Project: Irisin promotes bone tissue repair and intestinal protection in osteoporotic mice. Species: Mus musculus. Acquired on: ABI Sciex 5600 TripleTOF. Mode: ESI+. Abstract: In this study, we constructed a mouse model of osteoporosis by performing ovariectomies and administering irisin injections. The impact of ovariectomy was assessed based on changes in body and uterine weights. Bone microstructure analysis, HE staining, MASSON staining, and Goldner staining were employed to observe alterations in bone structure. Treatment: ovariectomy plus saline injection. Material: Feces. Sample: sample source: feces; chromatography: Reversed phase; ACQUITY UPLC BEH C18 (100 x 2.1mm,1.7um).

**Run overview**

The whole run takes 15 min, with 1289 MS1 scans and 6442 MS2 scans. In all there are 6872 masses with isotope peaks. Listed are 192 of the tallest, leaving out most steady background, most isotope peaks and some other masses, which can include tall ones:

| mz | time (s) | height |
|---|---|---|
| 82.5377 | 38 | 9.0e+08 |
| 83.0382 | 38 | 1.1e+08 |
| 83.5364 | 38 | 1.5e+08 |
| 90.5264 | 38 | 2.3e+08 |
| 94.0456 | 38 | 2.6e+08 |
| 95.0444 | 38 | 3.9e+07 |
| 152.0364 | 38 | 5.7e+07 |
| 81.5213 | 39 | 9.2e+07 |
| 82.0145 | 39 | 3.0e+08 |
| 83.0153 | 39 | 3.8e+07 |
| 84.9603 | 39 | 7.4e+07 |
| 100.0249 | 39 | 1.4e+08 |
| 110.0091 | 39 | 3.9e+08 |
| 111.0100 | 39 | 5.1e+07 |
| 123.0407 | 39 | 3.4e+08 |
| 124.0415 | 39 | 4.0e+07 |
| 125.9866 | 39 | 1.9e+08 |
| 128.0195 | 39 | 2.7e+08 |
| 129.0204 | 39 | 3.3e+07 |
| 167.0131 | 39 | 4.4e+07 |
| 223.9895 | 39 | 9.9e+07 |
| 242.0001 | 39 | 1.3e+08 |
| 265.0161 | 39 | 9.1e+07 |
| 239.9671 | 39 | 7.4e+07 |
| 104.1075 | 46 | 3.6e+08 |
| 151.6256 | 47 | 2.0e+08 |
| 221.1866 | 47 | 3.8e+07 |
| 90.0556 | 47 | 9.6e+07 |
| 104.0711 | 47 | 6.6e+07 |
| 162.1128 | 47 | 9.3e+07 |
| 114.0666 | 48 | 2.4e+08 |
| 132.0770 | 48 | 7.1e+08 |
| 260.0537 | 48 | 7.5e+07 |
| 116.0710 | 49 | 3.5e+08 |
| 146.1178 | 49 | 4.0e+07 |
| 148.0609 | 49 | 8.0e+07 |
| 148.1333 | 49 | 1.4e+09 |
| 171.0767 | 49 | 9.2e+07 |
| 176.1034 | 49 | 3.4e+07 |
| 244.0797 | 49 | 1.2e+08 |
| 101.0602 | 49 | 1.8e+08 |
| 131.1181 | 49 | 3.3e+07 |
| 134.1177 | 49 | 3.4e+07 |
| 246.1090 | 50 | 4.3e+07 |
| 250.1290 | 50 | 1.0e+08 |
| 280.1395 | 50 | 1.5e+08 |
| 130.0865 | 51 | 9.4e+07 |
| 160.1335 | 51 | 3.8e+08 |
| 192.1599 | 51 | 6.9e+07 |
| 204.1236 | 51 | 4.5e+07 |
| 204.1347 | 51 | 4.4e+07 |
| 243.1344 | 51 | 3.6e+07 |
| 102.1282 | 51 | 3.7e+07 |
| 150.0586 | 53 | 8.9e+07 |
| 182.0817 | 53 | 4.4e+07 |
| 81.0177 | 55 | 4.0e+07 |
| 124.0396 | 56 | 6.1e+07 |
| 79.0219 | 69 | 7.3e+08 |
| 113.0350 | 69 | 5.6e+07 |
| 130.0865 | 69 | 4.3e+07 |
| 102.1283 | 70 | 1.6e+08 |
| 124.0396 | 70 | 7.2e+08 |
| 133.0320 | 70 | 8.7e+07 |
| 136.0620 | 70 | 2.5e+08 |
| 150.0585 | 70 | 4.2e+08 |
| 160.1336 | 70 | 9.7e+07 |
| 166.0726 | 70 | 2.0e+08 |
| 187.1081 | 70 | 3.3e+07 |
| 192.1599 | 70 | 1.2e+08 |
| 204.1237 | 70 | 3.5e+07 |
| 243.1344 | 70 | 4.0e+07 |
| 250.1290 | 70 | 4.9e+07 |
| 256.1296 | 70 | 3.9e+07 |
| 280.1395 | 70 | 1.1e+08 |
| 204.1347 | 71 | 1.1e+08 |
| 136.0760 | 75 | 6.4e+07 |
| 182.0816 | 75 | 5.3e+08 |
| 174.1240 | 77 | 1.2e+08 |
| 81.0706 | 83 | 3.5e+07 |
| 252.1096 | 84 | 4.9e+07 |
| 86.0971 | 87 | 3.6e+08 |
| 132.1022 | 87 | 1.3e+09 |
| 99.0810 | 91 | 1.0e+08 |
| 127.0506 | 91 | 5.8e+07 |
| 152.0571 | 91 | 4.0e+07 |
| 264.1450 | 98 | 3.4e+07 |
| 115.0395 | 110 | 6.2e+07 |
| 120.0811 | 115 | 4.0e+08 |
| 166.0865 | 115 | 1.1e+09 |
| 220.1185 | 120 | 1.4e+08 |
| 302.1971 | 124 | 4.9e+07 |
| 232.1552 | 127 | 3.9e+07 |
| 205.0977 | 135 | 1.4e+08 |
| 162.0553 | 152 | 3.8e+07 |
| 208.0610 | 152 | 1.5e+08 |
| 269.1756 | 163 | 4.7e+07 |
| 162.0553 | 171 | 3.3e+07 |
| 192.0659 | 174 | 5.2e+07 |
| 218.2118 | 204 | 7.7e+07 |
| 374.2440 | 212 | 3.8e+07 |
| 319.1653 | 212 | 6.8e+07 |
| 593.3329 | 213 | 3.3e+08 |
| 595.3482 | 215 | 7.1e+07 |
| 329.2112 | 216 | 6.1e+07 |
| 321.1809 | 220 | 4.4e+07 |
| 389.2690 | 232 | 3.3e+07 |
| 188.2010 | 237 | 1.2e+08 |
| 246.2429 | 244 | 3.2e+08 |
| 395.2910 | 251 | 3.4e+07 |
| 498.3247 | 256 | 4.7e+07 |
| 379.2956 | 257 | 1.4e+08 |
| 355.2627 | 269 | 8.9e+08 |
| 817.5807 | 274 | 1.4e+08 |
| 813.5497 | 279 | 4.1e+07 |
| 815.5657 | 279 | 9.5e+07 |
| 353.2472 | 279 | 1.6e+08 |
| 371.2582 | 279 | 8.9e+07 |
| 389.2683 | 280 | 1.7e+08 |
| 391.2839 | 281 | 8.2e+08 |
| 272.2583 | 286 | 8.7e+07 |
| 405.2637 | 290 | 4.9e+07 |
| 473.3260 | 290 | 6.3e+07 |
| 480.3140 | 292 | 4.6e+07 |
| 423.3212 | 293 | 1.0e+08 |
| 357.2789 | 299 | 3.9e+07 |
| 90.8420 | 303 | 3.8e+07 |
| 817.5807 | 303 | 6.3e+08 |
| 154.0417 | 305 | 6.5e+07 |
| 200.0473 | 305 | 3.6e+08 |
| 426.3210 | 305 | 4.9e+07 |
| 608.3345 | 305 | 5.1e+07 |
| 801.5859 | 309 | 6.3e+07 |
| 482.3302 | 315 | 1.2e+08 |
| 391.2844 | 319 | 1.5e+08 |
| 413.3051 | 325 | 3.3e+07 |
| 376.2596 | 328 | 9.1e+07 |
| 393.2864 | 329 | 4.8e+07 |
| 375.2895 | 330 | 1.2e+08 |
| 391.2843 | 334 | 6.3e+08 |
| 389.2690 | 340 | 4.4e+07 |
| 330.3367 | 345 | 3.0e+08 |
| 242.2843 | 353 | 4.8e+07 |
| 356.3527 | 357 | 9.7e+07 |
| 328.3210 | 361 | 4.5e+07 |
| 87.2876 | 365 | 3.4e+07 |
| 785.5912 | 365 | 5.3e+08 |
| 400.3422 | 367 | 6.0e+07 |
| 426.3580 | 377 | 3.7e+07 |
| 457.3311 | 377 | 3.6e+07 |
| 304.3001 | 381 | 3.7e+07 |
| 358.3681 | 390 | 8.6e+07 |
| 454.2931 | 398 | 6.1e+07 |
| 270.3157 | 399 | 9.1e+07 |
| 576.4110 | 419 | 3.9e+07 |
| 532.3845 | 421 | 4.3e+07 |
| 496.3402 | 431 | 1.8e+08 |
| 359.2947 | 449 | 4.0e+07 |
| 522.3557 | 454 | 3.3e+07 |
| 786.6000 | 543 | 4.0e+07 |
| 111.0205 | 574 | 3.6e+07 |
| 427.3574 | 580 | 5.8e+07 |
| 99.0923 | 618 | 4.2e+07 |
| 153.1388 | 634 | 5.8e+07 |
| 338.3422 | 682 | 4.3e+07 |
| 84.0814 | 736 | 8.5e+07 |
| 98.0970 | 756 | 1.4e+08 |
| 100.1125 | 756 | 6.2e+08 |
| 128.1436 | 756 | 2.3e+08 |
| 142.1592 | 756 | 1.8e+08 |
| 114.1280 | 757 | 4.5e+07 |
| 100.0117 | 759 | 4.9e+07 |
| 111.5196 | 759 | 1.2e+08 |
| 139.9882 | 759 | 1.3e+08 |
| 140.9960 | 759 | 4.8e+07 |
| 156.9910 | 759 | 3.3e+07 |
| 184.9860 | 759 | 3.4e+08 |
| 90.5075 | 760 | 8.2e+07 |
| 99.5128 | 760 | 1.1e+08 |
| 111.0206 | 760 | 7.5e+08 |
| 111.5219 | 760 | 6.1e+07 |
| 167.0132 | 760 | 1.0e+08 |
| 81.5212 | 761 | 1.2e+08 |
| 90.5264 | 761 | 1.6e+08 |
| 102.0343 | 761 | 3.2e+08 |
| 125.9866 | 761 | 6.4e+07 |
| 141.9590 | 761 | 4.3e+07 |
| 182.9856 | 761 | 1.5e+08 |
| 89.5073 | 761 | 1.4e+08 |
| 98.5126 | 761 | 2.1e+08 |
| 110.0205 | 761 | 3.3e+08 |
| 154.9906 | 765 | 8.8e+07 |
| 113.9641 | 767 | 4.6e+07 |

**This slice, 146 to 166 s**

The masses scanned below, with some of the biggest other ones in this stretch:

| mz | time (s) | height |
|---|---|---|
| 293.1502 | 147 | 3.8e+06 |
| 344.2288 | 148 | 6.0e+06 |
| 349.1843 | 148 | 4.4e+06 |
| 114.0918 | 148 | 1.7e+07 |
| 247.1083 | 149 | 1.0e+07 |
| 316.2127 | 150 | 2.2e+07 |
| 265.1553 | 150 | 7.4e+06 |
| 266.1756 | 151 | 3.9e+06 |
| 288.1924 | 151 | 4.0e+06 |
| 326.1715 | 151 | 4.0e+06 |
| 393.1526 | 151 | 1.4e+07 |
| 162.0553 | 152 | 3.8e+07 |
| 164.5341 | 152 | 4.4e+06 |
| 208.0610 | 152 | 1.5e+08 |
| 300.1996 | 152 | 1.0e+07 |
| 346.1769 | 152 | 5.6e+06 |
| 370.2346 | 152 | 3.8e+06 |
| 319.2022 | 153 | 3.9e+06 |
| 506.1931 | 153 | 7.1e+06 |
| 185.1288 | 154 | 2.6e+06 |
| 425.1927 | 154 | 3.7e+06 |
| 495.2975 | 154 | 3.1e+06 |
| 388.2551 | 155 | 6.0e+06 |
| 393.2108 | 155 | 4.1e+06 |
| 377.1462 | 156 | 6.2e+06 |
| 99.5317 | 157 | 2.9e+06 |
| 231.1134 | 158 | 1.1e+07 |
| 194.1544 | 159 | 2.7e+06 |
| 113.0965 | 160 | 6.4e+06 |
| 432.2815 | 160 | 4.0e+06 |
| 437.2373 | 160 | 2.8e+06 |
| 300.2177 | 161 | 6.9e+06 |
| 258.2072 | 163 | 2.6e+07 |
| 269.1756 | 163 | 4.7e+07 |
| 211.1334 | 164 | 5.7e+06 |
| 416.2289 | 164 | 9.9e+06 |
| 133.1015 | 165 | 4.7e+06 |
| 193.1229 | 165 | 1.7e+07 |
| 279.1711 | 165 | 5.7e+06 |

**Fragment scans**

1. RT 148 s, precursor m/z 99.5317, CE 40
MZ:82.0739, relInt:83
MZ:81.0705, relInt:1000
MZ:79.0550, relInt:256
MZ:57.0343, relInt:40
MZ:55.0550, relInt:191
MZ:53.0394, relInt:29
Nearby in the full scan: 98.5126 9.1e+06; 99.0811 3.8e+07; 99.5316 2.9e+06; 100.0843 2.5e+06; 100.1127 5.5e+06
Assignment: Formula: undetermined. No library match. The spectrum may be mixed.

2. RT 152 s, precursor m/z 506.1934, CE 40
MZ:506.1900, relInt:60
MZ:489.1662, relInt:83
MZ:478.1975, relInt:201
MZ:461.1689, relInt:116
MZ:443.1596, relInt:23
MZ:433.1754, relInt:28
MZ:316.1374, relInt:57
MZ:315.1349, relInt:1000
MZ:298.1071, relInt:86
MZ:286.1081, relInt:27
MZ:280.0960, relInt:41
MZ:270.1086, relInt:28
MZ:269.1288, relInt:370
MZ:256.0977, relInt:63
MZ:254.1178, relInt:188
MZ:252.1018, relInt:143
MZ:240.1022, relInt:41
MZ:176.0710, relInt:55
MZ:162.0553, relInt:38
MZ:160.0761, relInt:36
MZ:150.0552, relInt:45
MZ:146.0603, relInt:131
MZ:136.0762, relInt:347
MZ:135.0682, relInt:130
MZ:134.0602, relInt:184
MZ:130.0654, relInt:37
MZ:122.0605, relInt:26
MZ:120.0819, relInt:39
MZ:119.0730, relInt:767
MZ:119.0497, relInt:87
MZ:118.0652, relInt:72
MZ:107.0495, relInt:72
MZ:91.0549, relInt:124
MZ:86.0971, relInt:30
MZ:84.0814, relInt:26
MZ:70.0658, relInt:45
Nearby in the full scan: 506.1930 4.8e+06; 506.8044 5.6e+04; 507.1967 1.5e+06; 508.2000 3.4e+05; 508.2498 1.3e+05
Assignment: Best ion formula, uncertain: C27H28N3O7+.
Peak formulas, by exact mass:
  506.1900: precursor
  489.1662: C27H25N2O7+ loss of NH3
  478.1975: C26H28N3O6+ loss of CO
  315.1349: C17H19N2O4+
  269.1288: C16H17N2O2+
  256.0977: C15H14NO3+
  254.1178: C16H16NO2+
  252.1018: C16H14NO2+
  240.1022: C15H14NO2+
  176.0710: C10H10NO2+
  150.0552: C8H8NO2+
  146.0603: C9H8NO+
  136.0762: C8H10NO+
  135.0682: C8H9NO+•
  134.0602: C8H8NO+
  119.0730: C8H9N+•
  119.0497: C8H7O+
  118.0652: C8H8N+
  107.0495: C7H7O+
  91.0549: C7H7+
  70.0658: C4H8N+
Candidates for C27H27N3O7 [M+H]+, with the chance of each:
  NC1Cc2ccc(O)c(c2)Oc2ccc(cc2)CC(C(=O)O)NC(=O)C(Cc2ccc(O)cc2)NC1=O (in silico) (0.12)
  other (0.88)

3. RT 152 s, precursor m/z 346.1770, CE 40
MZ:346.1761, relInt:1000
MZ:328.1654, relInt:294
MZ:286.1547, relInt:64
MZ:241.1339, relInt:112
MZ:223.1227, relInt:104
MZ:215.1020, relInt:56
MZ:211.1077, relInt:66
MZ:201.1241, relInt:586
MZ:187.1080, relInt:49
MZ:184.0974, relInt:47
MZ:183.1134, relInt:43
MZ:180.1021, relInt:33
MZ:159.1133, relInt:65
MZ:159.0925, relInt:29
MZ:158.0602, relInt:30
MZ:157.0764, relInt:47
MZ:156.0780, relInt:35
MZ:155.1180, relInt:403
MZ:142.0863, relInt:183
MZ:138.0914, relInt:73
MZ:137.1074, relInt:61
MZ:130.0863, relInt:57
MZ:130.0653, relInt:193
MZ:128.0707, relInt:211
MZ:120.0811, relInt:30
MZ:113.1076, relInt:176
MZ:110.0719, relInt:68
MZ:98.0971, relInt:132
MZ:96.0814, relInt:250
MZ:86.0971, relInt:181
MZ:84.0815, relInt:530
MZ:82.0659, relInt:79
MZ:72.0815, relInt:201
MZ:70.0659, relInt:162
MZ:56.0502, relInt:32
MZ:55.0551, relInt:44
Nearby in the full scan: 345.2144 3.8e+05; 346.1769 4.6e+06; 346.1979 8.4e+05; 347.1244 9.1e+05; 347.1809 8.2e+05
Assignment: Best ion formula, uncertain: C18H24N3O4+.
Peak formulas, by exact mass:
  346.1761: precursor
  328.1654: C18H22N3O3+ loss of H2O
  241.1339: C15H17N2O+
  211.1077: C10H15N2O3+
  201.1241: C9H17N2O3+
  187.1080: C8H15N2O3+
  184.0974: C9H14NO3+
  183.1134: C9H15N2O2+
  180.1021: C10H14NO2+
  159.1133: C7H15N2O2+
  159.0925: C10H11N2+
  158.0602: C10H8NO+
  157.0764: C10H9N2+
  156.0780: C6H10N3O2+
  155.1180: C8H15N2O+
  142.0863: C7H12NO2+
  138.0914: C8H12NO+
  137.1074: C8H13N2+
  130.0863: C6H12NO2+
  130.0653: C9H8N+
  128.0707: C6H10NO2+
  120.0811: C8H10N+
  113.1076: C6H13N2+
  110.0719: C5H8N3+
  98.0971: C6H12N+
  96.0814: C6H10N+
  86.0971: C5H12N+
  84.0815: C5H10N+
  82.0659: C5H8N+
  72.0815: C4H10N+
  70.0659: C4H8N+
  56.0502: C3H6N+
  55.0551: C4H7+
Candidates for C18H23N3O4 [M+H]+, with the chance of each:
  CC(=O)NC(CCCCNCC(=O)c1c[nH]c2ccccc12)C(=O)O (in silico) (0.16)
  other (0.84)

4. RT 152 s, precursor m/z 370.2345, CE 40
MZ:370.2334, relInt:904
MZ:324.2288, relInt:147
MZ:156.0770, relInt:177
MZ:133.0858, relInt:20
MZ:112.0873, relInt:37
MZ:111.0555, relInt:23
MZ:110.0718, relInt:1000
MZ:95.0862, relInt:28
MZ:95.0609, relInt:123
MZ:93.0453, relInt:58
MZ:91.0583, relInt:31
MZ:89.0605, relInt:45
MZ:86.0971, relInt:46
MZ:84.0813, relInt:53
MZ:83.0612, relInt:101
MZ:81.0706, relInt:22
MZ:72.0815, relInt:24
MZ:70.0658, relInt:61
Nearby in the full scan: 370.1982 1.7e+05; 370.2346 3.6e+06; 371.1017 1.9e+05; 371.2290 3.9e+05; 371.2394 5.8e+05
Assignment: Best ion formula, uncertain: C18H32N3O5+. Class: Carboxylic acids and derivatives.
Peak formulas, by exact mass:
  370.2334: precursor
  324.2288: C17H30N3O3+ loss of CH2O2
  156.0770: C6H10N3O2+
  110.0718: C5H8N3+
  95.0609: C5H7N2+
  93.0453: C5H5N2+
  86.0971: C5H12N+
  84.0813: C5H10N+
  83.0612: C4H7N2+
  70.0658: C4H8N+

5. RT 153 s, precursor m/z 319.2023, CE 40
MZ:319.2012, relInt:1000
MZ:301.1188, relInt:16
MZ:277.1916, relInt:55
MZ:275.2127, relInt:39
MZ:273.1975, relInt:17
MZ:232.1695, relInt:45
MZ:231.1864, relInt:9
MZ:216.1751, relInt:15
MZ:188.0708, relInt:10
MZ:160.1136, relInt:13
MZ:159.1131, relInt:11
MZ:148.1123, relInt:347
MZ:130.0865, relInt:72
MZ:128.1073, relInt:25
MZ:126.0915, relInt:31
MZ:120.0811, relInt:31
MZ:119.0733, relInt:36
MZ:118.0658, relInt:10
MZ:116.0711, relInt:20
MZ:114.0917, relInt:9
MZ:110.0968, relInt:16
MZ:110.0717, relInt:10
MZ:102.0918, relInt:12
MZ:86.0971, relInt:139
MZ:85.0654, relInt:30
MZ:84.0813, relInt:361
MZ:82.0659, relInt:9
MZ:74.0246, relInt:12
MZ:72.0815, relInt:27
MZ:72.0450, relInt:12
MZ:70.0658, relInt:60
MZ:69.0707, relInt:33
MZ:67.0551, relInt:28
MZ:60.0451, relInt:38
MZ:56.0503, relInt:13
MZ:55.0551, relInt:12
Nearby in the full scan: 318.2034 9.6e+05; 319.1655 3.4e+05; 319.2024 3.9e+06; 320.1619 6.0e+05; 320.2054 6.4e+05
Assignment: Best formula C18H26N2O3 as [M+H]+; not identified further.
Peak formulas, by exact mass:
  319.2012: precursor
  277.1916: C16H25N2O2+ loss of C2H2O
  275.2127: C17H27N2O+ loss of CO2
  273.1975: C17H25N2O+ loss of CH2O2
  232.1695: C15H22NO+ loss of C3H5NO2
  216.1751: C15H22N+
  148.1123: C10H14N+
  130.0865: C6H12NO2+
  128.1073: C7H14NO+
  126.0915: C7H12NO+
  120.0811: C8H10N+
  116.0711: C5H10NO2+
  110.0968: C7H12N+
  86.0971: C5H12N+
  85.0654: C5H9O+
  84.0813: C5H10N+
  72.0815: C4H10N+
  70.0658: C4H8N+
  69.0707: C5H9+
  67.0551: C5H7+
  60.0451: C2H6NO+

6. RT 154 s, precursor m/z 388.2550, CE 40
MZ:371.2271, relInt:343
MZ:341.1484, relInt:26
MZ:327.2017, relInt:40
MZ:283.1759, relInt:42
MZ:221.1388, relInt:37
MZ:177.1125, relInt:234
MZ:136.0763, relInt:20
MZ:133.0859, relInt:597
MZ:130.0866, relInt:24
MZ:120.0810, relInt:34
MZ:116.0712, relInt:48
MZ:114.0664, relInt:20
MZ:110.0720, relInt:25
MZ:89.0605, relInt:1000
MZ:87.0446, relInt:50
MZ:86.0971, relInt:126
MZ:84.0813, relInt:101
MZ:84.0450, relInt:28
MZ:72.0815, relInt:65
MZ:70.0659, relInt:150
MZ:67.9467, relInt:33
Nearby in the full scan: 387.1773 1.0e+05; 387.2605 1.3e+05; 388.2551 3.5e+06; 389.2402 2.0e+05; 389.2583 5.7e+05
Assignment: [M+NH4]+ of C16H34O9, probably Octaethylene glycol, OCCOCCOCCOCCOCCOCCOCCOCCO.
Peak formulas, by exact mass:
  283.1759: C12H27O7+ (piece *OCCOCCOCCOCCOCCOCCO)
  177.1125: C8H17O4+ (piece *CCOCCOCCOCCO)
  133.0859: C6H13O3+ (piece *CCOCCOCCO)
  89.0605: C4H9O2+ (piece *CCOCCO)
  87.0446: C4H7O2+
Candidates for C16H34O9 [M+NH4]+, with the chance of each:
  Octaethylene glycol, OCCOCCOCCOCCOCCOCCOCCOCCO (0.88)
  other (0.12)

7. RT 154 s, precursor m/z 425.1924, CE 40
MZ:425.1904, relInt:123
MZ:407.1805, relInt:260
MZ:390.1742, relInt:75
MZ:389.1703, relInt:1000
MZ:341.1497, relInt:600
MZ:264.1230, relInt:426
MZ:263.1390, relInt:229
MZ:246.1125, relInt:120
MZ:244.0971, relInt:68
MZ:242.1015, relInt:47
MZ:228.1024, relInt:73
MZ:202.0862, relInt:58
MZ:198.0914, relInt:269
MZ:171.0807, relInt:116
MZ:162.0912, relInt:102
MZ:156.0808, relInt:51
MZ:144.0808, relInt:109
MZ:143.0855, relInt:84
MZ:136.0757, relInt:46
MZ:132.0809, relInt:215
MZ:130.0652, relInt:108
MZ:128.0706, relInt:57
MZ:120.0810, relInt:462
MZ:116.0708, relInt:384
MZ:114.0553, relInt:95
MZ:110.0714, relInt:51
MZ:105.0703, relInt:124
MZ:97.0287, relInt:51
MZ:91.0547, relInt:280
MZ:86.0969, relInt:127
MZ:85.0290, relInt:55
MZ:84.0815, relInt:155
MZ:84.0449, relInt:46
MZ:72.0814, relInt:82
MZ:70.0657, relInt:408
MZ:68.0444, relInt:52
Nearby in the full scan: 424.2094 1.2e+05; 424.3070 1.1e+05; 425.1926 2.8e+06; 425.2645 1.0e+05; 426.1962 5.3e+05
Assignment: Ion C20H29N2O8+, likely [M+H]+ of C20H28N2O8; structure open. Class: Carboxylic acids and derivatives.
Peak formulas, by exact mass:
  425.1904: precursor
  341.1497: C19H21N2O4+
  264.1230: C14H18NO4+
  263.1390: C14H19N2O3+
  246.1125: C14H16NO3+
  244.0971: C14H14NO3+
  228.1024: C14H14NO2+
  202.0862: C12H12NO2+
  198.0914: C13H12NO+
  171.0807: C12H11O+
  162.0912: C10H12NO+
  156.0808: C11H10N+
  144.0808: C10H10N+
  143.0855: C11H11+
  136.0757: C8H10NO+
  132.0809: C9H10N+
  130.0652: C9H8N+
  128.0706: C6H10NO2+
  120.0810: C8H10N+
  116.0708: C5H10NO2+
  114.0553: C5H8NO2+
  105.0703: C8H9+
  97.0287: C5H5O2+
  91.0547: C7H7+
  86.0969: C5H12N+
  85.0290: C4H5O2+
  84.0815: C5H10N+
  84.0449: C4H6NO+
  72.0814: C4H10N+
  70.0657: C4H8N+
Candidates for C20H28N2O8 [M+H]+, with the chance of each:
  O=C(CNC(Cc1ccccc1)C(=O)N1CCCC1C(=O)O)C(O)C(O)C(O)CO (in silico) (0.13)
  O=C(O)C1CCCN1C(=O)C(Cc1ccccc1)NCC1(O)OC(CO)C(O)C1O (in silico) (0.04)
  other (0.83)

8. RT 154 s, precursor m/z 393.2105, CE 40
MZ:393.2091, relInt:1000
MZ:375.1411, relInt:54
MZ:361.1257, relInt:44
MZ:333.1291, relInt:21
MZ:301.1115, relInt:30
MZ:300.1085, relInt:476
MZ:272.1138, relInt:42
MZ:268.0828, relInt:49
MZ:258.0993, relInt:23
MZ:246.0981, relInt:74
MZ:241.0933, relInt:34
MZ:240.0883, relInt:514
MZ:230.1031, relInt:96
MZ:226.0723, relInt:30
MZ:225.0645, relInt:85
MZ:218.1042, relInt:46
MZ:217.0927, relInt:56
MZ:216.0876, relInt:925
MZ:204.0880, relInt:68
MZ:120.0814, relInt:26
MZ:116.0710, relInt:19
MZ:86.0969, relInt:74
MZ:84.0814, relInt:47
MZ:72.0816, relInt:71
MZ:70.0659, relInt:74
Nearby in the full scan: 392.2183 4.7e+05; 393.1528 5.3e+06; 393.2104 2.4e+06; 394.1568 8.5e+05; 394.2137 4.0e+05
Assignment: Elutes with scan 6, and the two masses fit one molecule, C16H34O9, as [M+NH4]+ there and [M+Na]+ here. The ion is then C16H34NaO9+.

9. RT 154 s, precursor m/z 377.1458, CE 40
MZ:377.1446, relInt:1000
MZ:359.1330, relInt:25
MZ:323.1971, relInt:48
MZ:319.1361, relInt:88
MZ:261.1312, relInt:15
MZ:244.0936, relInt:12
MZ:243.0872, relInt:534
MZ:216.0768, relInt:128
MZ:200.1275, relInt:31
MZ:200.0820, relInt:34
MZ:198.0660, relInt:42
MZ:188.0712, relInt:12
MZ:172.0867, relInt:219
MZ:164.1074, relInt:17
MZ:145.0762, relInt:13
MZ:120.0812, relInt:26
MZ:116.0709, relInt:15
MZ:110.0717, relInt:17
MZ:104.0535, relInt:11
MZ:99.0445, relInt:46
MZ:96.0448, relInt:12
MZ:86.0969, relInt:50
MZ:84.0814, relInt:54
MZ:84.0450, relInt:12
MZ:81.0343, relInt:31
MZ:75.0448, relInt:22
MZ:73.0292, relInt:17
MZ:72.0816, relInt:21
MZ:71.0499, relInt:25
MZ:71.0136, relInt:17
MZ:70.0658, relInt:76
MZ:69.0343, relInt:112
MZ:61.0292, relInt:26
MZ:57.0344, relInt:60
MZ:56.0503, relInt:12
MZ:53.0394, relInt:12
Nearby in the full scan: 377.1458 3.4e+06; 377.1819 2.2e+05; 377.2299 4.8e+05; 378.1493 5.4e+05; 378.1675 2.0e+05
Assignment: Low-mass fragments fit 99.0445 C5H7O2+, 86.0969 C5H12N+, 84.0814 C5H10N+, 81.0343 C5H5O+, 70.0658 C4H8N+, 69.0343 C4H5O+, 57.0344 C3H5O+. Formula: undetermined. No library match.

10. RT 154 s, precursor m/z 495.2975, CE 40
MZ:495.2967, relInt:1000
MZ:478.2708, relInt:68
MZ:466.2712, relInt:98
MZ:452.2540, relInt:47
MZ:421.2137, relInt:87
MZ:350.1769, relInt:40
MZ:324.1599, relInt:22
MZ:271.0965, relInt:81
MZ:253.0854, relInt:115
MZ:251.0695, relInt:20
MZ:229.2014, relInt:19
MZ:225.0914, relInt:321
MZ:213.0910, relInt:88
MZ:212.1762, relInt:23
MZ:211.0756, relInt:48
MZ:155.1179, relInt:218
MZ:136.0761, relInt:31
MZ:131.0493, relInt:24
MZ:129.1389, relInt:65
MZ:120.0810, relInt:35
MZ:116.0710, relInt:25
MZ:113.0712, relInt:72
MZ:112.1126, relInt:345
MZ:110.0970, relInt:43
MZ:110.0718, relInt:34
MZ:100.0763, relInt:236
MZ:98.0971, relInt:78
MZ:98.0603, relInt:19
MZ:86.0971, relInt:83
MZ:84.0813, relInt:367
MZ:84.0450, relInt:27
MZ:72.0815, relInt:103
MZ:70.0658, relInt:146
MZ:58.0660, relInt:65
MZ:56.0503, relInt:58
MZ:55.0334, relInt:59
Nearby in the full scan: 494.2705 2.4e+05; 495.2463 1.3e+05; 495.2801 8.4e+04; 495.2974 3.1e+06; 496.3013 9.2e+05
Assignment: Ion C28H39N4O4+, likely [M+H]+ of C28H38N4O4; structure open.
Peak formulas, by exact mass:
  495.2967: precursor
  478.2708: C28H36N3O4+ loss of NH3
  466.2712: C27H36N3O4+ loss of CH3N
  452.2540: C26H34N3O4+ loss of C2H5N
  421.2137: C25H29N2O4+ loss of C3H10N2
  350.1769: C22H24NO3+
  324.1599: C20H22NO3+
  253.0854: C14H11N3O2+•
  225.0914: C15H13O2+
  213.0910: C14H13O2+
  212.1762: C11H22N3O+
  211.0756: C14H11O2+
  155.1179: C8H15N2O+
  136.0761: C8H10NO+
  131.0493: C9H7O+
  129.1389: C7H17N2+
  120.0810: C8H10N+
  116.0710: C5H10NO2+
  113.0712: C5H9N2O+
  112.1126: C7H14N+
  110.0970: C7H12N+
  110.0718: C5H8N3+
  100.0763: C5H10NO+
  98.0971: C6H12N+
  98.0603: C5H8NO+
  86.0971: C5H12N+
  84.0813: C5H10N+
  84.0450: C4H6NO+
  72.0815: C4H10N+
  70.0658: C4H8N+
  58.0660: C3H8N+
  56.0503: C3H6N+
Candidates for C28H38N4O4 [M+H]+, with the chance of each:
  O=C1CC2NCCCNCCCCN(CCCN1)C(=O)CCc1ccc(O)c(c1)Oc1ccc2cc1 (in silico) (0.17)
  O=C1CC2NCCCNCCCCN(CCCN1)C(=O)C(Cc1ccc(O)cc1)c1cc2ccc1O (in silico) (0.03)
  other (0.80)

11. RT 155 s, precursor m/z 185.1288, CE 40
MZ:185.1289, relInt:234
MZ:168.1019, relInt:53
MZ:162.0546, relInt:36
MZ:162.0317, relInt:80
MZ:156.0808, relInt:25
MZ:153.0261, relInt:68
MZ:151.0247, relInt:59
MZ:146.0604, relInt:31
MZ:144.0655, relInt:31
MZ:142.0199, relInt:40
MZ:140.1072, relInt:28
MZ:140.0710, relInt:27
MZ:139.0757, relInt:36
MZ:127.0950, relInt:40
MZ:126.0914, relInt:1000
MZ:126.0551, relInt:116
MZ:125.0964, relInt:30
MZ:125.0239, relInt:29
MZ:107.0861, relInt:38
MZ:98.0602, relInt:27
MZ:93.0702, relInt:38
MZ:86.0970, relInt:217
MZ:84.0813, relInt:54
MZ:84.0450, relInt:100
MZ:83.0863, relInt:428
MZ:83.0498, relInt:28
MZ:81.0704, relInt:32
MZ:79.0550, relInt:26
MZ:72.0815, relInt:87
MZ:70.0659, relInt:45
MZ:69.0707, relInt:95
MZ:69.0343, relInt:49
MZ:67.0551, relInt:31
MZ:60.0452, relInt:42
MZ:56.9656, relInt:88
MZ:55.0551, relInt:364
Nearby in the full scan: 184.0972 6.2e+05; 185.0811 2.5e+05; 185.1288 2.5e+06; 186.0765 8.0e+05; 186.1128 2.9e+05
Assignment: Composition C9H17N2O2+; not identified further.
Peak formulas, by exact mass:
  185.1289: precursor
  168.1019: C9H14NO2+ loss of NH3
  126.0914: C7H12NO+ loss of C2H5NO
  126.0551: C6H8NO2+ loss of C3H9N
  86.0970: C5H12N+ loss of C4H5NO2
  84.0813: C5H10N+
  84.0450: C4H6NO+
  83.0863: C6H11+
  72.0815: C4H10N+
  70.0659: C4H8N+
  69.0707: C5H9+
  69.0343: C4H5O+
  60.0452: C2H6NO+
  55.0551: C4H7+

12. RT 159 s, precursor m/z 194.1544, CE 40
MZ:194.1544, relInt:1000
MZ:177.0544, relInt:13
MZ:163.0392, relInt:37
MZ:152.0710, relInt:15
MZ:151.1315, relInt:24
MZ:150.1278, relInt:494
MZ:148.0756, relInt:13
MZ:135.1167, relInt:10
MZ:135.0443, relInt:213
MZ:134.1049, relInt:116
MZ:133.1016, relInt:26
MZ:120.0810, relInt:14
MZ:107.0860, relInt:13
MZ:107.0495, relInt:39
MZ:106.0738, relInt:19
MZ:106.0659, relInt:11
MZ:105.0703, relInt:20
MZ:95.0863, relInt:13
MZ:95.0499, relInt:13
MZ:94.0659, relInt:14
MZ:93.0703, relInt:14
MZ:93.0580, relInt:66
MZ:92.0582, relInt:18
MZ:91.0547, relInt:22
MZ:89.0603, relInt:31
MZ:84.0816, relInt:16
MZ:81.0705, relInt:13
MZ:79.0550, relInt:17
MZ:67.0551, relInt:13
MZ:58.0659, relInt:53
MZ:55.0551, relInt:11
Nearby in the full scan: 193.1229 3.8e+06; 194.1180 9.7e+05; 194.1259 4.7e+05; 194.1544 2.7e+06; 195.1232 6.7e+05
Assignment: Best ion formula, uncertain: C12H20NO+. This spectrum alone may not be enough to confirm it.
Peak formulas, by exact mass:
  194.1544: precursor
  150.1278: C10H16N+ loss of C2H4O
  133.1016: C10H13+ loss of C2H7NO
  107.0495: C7H7O+ loss of C5H13N
  105.0703: C8H9+ loss of C4H11NO
  93.0580: C6H7N+•
  91.0547: C7H7+
  58.0659: C3H8N+

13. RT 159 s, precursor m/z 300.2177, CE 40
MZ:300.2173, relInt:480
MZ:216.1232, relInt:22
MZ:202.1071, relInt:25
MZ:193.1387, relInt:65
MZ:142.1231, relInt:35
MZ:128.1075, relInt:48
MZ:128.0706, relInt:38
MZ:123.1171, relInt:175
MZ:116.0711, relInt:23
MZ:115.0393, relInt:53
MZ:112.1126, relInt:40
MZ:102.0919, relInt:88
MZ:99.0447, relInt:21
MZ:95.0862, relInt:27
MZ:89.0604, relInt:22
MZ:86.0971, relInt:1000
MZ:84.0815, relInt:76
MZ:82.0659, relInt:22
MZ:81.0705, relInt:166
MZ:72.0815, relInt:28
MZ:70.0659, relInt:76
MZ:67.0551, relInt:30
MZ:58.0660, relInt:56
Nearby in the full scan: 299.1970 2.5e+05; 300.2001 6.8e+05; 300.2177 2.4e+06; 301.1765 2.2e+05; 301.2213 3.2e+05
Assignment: Ion C16H30NO4+, likely [M+H]+ of C16H29NO4; structure open.
Peak formulas, by exact mass:
  300.2173: precursor
  128.1075: C7H14NO+
  123.1171: C9H15+
  115.0393: C5H7O3+
  102.0919: C5H12NO+
  86.0971: C5H12N+
  84.0815: C5H10N+
  81.0705: C6H9+
  70.0659: C4H8N+
  58.0660: C3H8N+
Candidates for C16H29NO4 [M+H]+, with the chance of each:
  CCN1C(C)(C)CC(OC(=O)CCC(=O)OC)CC1(C)C (0.31)
  CCN1C(C)(C)CC(OC(=O)CCCC(=O)O)CC1(C)C (in silico) (0.10)
  other (0.59)

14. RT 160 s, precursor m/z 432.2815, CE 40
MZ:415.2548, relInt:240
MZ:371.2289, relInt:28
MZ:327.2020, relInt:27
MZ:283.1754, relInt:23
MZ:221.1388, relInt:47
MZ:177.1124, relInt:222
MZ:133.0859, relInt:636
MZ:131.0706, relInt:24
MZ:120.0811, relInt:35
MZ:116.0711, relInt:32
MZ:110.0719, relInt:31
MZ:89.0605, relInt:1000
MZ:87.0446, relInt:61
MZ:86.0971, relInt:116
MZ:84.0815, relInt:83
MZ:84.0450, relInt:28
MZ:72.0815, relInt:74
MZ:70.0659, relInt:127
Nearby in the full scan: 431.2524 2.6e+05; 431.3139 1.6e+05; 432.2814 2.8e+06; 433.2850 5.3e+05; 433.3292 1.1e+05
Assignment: [M+NH4]+ of C18H38O10, probably Nonaethylene glycol, OCCOCCOCCOCCOCCOCCOCCOCCOCCO. Class: Organooxygen compounds.
Peak formulas, by exact mass:
  415.2548: C18H39O10+ loss of NH3
  221.1388: C10H21O5+ (piece *CCOCCOCCOCCOCCO)
  177.1124: C8H17O4+ (piece *CCOCCOCCOCCO)
  133.0859: C6H13O3+ (piece *CCOCCOCCO)
  89.0605: C4H9O2+ (piece *CCOCCO)
  87.0446: C4H7O2+
Candidates for C18H38O10 [M+NH4]+, with the chance of each:
  Nonaethylene glycol, OCCOCCOCCOCCOCCOCCOCCOCCOCCO (0.86)
  other (0.14)

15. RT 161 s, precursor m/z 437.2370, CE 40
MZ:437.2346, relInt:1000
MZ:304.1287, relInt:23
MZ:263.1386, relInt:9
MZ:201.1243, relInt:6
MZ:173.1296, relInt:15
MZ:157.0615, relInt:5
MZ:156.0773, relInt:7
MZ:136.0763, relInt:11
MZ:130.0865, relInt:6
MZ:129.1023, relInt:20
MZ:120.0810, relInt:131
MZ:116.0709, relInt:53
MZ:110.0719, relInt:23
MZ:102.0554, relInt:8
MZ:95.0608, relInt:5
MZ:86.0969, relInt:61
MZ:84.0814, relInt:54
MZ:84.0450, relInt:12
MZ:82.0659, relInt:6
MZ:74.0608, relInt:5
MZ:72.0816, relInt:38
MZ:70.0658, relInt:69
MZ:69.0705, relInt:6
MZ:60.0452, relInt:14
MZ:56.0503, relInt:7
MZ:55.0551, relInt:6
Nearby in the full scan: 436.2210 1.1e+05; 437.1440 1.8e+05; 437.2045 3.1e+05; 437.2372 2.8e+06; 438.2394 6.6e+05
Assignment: Appears at about the same time as scan 14, and together they fit one molecule, C18H38O10, as [M+NH4]+ there and [M+Na]+ here. Without that clue: Low-mass fragments fit 156.0773 C6H10N3O2+, 136.0763 C8H10NO+, 120.0810 C8H10N+, 116.0709 C5H10NO2+, 102.0554 C4H8NO2+, 86.0969 C5H12N+, 84.0814 C5H10N+, 84.0450 C4H6NO+, 72.0816 C4H10N+, 70.0658 C4H8N+, 60.0452 C2H6NO+, 56.0503 C3H6N+. Ranked ion formulas (unconfirmed): C19H34N4NaO6+ 0.14. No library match.

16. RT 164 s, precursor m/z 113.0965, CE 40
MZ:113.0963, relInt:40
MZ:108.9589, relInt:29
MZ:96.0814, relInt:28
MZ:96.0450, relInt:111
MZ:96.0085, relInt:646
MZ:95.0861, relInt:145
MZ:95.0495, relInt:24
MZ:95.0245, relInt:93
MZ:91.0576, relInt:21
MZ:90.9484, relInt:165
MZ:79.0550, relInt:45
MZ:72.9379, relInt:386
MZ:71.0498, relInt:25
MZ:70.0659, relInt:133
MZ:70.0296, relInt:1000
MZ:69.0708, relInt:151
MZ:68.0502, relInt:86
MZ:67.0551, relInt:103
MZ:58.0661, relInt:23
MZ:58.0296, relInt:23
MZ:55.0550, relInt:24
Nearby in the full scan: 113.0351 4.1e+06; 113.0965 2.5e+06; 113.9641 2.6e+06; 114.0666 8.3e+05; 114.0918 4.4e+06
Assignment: Low-mass fragments fit 95.0861 C7H11+, 70.0659 C4H8N+, 69.0708 C5H9+, 68.0502 C4H6N+, 67.0551 C5H7+. Formula: undetermined. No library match. The spectrum may be mixed.

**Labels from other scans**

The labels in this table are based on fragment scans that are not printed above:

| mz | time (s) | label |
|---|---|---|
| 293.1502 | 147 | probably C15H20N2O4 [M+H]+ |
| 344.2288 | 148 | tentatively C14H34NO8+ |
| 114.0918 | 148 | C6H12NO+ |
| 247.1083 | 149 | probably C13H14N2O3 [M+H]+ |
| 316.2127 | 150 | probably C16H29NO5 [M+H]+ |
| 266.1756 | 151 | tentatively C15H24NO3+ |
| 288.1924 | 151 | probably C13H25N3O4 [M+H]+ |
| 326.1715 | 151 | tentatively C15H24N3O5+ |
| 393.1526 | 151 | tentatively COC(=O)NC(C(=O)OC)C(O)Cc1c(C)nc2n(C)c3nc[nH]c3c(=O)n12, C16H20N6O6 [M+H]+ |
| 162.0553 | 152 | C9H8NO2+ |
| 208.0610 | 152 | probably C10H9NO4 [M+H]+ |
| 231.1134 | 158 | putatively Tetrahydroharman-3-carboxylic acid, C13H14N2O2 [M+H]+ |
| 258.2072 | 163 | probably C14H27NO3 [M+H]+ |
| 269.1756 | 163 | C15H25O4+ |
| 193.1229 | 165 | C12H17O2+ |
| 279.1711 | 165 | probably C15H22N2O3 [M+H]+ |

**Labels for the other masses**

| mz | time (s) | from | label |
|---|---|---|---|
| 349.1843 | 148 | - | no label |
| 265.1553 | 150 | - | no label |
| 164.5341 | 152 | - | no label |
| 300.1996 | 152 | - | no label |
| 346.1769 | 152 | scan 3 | tentatively C18H24N3O4+ |
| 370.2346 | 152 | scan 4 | tentatively C18H32N3O5+ |
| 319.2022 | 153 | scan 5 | probably C18H26N2O3 [M+H]+ |
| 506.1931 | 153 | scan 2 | tentatively C27H28N3O7+ |
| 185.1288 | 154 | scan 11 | C9H17N2O2+ |
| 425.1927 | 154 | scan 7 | probably C20H28N2O8 [M+H]+ |
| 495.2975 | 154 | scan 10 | probably C28H38N4O4 [M+H]+ |
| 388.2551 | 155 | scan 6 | likely Octaethylene glycol, C16H34O9 [M+NH4]+, usually a lab contaminant |
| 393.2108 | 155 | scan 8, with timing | probably [M+Na]+ of the molecule that gives 388.2551 (likely Octaethylene glycol), usually a lab contaminant |
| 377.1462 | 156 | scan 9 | no label |
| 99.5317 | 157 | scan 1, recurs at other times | no label (perhaps background, or a peak's tail) |
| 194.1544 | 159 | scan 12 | tentatively C12H20NO+ |
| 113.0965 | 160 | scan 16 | no label |
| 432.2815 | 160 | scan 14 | likely Nonaethylene glycol, C18H38O10 [M+NH4]+, usually a lab contaminant |
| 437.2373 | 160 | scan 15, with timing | probably [M+Na]+ of the molecule that gives 432.2815 (likely Nonaethylene glycol), usually a lab contaminant |
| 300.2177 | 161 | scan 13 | probably C16H29NO4 [M+H]+ |
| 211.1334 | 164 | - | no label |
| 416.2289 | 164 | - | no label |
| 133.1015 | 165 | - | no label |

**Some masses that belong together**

- At 155 s, 2 masses probably come from one molecule, likely Octaethylene glycol (C16H34O9), usually a lab contaminant: 388.2551 [M+NH4]+ and 393.2108 [M+Na]+.
- At 160 s, 2 masses probably come from one molecule, likely Nonaethylene glycol (C18H38O10), usually a lab contaminant: 432.2815 [M+NH4]+ and 437.2373 [M+Na]+.